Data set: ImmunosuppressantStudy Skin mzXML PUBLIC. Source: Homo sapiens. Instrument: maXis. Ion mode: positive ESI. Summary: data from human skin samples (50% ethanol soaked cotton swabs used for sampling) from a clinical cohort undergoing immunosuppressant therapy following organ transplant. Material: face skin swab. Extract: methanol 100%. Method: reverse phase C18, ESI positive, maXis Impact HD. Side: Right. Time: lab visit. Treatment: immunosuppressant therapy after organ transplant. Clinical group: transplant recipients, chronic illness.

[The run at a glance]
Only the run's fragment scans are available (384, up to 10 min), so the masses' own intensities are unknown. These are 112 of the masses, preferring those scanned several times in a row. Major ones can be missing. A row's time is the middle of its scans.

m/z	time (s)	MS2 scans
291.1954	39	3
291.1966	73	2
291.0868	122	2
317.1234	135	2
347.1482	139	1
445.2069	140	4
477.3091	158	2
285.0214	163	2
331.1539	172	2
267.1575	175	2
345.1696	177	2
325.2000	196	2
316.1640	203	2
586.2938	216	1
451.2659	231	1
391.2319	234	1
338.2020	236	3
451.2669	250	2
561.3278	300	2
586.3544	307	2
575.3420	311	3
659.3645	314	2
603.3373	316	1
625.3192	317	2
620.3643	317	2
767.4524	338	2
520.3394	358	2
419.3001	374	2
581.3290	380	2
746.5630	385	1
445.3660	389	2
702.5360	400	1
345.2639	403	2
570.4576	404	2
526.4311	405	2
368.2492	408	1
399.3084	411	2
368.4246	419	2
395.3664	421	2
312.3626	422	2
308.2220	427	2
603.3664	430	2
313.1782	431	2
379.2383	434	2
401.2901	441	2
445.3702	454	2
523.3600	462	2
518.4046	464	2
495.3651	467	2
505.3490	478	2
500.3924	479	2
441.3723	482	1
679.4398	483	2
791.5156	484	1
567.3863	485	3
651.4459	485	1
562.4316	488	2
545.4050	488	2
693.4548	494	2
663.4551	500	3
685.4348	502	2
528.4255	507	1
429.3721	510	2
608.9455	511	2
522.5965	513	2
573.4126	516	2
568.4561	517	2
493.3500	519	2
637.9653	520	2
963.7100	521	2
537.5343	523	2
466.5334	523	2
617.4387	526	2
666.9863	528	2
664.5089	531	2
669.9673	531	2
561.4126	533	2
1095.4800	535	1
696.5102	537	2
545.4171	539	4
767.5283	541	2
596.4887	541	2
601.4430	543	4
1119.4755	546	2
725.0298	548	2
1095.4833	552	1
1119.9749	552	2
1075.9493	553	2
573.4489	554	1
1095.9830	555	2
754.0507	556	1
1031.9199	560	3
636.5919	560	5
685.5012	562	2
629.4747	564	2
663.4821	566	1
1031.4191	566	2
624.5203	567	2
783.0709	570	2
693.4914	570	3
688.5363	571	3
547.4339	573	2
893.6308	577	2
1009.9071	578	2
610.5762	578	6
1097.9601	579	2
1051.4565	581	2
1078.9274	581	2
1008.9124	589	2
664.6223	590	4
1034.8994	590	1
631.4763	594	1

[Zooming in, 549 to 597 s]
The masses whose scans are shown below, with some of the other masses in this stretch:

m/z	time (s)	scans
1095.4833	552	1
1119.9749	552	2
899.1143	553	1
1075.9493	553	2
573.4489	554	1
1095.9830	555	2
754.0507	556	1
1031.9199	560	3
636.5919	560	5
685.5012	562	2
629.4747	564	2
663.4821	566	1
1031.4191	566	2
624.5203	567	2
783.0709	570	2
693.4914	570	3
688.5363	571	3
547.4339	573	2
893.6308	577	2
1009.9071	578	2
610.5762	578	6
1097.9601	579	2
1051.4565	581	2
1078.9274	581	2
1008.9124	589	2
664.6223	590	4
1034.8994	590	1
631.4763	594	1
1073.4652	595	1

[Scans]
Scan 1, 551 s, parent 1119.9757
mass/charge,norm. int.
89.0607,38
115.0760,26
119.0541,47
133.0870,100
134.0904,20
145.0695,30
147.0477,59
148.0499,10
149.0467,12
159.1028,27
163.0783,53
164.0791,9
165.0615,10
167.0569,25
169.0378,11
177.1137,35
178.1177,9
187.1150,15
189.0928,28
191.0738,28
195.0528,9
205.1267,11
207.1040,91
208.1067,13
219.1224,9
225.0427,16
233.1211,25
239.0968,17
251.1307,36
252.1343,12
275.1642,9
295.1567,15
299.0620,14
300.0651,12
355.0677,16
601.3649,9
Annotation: By mass alone: 133.0870 C6H13O3+, 115.0760 C6H11O2+, 89.0607 C4H9O2+.

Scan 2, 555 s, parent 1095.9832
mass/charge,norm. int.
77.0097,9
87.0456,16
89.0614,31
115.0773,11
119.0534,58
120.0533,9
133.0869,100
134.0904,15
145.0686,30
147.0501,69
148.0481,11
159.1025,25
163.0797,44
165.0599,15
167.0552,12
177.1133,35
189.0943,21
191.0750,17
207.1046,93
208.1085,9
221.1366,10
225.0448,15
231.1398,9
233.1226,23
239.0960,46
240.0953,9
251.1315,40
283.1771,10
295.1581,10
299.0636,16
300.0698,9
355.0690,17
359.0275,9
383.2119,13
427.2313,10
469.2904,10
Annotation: By mass alone: 159.1025 C8H15O3+, 133.0869 C6H13O3+.

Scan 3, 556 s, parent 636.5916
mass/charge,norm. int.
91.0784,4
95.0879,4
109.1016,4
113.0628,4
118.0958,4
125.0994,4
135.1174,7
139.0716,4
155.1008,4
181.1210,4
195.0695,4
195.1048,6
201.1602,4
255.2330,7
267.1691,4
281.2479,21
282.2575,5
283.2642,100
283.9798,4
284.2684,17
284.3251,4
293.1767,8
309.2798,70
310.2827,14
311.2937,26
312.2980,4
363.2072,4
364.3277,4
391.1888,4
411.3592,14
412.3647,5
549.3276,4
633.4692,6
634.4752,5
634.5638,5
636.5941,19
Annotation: Likely formula C40H78NO4 ([M]+, ion C40H78NO4+). Confidence 0.82.
Candidates for C40H78NO4 [M]+, with the chance of each:
CCCCCCCCC=CCCCCCCCC(=O)OCC[N+](C)(C)CCOC(=O)CCCCCCCCCCCCCCC (in silico) (0.21)
none of these (0.79)

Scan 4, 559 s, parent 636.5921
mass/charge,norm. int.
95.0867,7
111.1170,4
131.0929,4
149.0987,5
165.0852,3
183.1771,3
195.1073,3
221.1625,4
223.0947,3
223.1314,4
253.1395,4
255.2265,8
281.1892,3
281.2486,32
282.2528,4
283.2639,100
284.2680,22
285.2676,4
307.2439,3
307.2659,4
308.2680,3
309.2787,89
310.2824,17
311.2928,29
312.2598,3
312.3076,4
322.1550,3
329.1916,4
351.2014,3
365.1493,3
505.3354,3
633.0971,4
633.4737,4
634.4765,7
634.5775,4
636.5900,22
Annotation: Likely formula C40H78NO4 ([M]+, ion C40H78NO4+). Confidence 0.83.
Candidates for C40H78NO4 [M]+, with the chance of each:
CCCCCCCCC=CCCCCCCCC(=O)OCC[N+](C)(C)CCOC(=O)CCCCCCCCCCCCCCC (in silico) (0.21)
none of these (0.79)

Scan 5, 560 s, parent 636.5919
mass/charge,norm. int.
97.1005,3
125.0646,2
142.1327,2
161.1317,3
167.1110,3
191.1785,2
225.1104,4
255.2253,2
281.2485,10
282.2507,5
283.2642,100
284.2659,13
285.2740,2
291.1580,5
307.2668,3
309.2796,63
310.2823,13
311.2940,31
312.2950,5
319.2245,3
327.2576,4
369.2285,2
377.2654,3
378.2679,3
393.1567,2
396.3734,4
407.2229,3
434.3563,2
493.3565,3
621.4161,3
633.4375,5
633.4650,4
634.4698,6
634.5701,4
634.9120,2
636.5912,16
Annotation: Likely formula C40H78NO4 ([M]+, ion C40H78NO4+). Confidence 0.83.
Candidates for C40H78NO4 [M]+, with the chance of each:
CCCCCCCCC=CCCCCCCCC(=O)OCC[N+](C)(C)CCOC(=O)CCCCCCCCCCCCCCC (in silico) (0.21)
none of these (0.79)

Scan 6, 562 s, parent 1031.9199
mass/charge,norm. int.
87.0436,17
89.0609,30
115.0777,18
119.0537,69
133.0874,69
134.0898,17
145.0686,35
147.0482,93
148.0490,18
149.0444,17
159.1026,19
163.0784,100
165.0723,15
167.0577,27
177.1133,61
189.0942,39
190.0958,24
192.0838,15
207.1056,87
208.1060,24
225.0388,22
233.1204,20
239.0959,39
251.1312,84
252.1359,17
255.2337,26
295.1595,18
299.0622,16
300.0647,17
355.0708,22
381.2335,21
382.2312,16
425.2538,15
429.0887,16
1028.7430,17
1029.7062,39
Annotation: By mass alone: 159.1026 C8H15O3+, 87.0436 C4H7O2+.

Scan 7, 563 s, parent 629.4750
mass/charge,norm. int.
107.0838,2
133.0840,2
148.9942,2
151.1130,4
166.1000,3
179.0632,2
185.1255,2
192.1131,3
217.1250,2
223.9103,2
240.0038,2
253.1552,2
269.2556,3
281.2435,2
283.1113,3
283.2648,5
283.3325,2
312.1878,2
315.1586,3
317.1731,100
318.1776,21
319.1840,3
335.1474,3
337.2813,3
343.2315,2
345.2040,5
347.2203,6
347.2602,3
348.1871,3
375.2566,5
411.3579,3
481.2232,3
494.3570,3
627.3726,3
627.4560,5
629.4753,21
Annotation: Likely formula C37H66O6 ([M+Na]+, ion C37H66NaO6+). This ion alone may not settle the call. Confidence 0.76.

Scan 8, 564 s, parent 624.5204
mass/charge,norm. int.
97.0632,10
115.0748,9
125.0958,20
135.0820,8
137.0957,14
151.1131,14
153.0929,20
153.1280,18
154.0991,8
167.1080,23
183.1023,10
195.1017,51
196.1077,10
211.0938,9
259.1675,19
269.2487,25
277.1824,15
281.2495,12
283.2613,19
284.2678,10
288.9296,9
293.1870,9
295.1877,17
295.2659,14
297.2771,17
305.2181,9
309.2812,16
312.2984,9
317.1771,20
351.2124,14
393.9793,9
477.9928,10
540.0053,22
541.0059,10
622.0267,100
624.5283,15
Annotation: Comes out with scan 7, and the two masses fit one molecule, C37H66O6, as [M+Na]+ there and [M+NH4]+ here. The ion is then C37H70NO6+.

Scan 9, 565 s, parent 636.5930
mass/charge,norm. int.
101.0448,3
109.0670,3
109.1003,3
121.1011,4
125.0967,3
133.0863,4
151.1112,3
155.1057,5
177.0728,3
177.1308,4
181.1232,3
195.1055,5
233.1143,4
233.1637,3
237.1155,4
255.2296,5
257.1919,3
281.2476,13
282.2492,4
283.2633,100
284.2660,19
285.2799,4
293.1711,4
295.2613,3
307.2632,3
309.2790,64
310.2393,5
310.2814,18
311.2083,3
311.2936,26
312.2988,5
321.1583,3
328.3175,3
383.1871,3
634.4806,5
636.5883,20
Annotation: Likely formula C40H78NO4 ([M]+, ion C40H78NO4+). Confidence 0.83.
Candidates for C40H78NO4 [M]+, with the chance of each:
CCCCCCCCC=CCCCCCCCC(=O)OCC[N+](C)(C)CCOC(=O)CCCCCCCCCCCCCCC (in silico) (0.21)
none of these (0.79)

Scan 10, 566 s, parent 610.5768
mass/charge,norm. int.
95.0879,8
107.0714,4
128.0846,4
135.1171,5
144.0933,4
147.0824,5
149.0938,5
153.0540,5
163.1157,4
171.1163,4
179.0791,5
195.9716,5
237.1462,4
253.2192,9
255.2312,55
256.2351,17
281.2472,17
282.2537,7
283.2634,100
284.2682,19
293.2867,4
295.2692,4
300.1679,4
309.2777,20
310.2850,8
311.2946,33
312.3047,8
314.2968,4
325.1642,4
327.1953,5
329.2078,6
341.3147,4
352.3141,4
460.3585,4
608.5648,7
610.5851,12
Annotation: Ion formula probably C38H76NO4+. Confidence 0.82.
Candidates, with the chance of each:
ethyl 12-[(Z)-octadec-9-enoyl]oxyoctadecanoate, CCCCCCCCC=CCCCCCCCC(=O)OC(CCCCCC)CCCCCCCCCCC(=O)OCC as [M+NH4]+ (0.20)
bis(2-hexadecanoyloxyethyl)-dimethylazanium, CCCCCCCCCCCCCCCC(=O)OCC[N+](C)(C)CCOC(=O)CCCCCCCCCCCCCCC as [M]+ (0.17)
2-[(Z)-octadec-9-enoyl]oxyicosanoic acid, CCCCCCCCC=CCCCCCCCC(=O)OC(CCCCCCCCCCCCCCCCCC)C(=O)O as [M+NH4]+ (0.10)
ethyl (E)-18-octadecanoyloxyoctadec-9-enoate, CCCCCCCCCCCCCCCCCC(=O)OCCCCCCCCC=CCCCCCCCC(=O)OCC as [M+NH4]+ (0.03)
none of these (0.50)

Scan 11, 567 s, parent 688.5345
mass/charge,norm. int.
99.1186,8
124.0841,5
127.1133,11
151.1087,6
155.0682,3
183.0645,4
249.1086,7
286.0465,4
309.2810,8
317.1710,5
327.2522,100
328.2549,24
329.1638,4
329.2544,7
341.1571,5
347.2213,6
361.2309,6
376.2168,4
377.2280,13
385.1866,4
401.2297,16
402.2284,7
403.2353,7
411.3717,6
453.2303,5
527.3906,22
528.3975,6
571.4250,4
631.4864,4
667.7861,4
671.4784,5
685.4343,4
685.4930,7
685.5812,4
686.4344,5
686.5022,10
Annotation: Likely formula C38H70O9 ([M+NH4]+, ion C38H74NO9+). Confidence 0.89.
Candidates for C38H70O9 [M+NH4]+, with the chance of each:
CCCCCCCC(=O)OCC(COCC(COC(=O)CCCCCCC)OC(=O)CCCCCCC)OC(=O)CCCCCCC (0.20)
CCCCC(CC)C(=O)OCC(COCC(COC(=O)C(CC)CCCC)OC(=O)C(CC)CCCC)OC(=O)C(CC)CCCC (in silico) (0.07)
none of these (0.73)

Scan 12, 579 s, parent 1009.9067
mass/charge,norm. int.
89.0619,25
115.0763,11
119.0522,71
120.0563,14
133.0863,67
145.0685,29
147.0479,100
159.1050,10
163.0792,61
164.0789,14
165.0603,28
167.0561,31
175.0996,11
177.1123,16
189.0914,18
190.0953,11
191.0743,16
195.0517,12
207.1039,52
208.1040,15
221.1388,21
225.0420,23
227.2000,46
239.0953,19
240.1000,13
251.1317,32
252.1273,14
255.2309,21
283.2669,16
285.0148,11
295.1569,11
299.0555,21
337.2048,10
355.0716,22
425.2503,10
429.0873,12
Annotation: By mass alone: 133.0863 C6H13O3+, 115.0763 C6H11O2+.

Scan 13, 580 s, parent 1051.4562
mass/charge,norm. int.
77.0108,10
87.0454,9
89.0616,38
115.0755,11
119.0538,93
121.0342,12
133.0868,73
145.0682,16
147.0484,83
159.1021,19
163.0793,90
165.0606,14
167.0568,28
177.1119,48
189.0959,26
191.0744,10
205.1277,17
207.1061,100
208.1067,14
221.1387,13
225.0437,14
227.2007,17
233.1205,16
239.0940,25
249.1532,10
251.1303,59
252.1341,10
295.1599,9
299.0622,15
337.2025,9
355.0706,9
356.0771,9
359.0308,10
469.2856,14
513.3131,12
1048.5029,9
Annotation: By mass alone: 159.1021 C8H15O3+, 133.0868 C6H13O3+.

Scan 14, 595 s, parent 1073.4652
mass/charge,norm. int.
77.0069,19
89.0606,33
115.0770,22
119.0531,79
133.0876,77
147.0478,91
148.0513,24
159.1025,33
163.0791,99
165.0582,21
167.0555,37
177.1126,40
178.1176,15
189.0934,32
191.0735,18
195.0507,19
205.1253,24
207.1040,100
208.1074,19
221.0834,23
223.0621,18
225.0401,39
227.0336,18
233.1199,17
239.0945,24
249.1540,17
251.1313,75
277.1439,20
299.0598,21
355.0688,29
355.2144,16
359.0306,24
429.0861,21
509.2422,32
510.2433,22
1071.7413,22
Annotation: By mass alone: 159.1025 C8H15O3+, 89.0606 C4H9O2+.

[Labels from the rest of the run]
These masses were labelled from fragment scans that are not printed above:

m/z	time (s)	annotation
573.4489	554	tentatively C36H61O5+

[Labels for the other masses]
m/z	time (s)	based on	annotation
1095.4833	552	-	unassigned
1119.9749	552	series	probably an ethoxylated polymer, in a series 44.026 Da apart in neutral mass
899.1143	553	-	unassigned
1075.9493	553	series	probably an ethoxylated polymer, in a series 44.026 Da apart in neutral mass
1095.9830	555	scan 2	unassigned
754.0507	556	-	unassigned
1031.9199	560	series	probably an ethoxylated polymer, in a series 44.026 Da apart in neutral mass
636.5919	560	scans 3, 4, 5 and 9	probably C40H78NO4 [M]+
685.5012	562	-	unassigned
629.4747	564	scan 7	probably C37H66O6 [M+Na]+
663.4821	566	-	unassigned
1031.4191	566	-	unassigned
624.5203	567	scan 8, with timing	probably [M+NH4]+ of the molecule that gives 629.4747 (C37H66O6)
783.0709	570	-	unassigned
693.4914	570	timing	probably [M+Na]+ of the molecule that gives 688.5363 (C38H70O9)
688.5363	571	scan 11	probably C38H70O9 [M+NH4]+
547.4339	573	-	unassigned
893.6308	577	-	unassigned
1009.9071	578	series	probably an ethoxylated polymer, in a series 44.026 Da apart in neutral mass
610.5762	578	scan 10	tentatively C38H76NO4+
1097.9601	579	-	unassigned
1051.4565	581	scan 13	unassigned
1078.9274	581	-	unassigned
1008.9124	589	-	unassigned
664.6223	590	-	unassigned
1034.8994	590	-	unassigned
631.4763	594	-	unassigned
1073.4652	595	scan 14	unassigned

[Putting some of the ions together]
- At 564 s, 2 masses probably come from one molecule, C37H66O6: 629.4747 [M+Na]+ and 624.5203 [M+NH4]+.
- At 571 s, 2 masses probably come from one molecule, C38H70O9: 688.5363 [M+NH4]+ and 693.4914 [M+Na]+.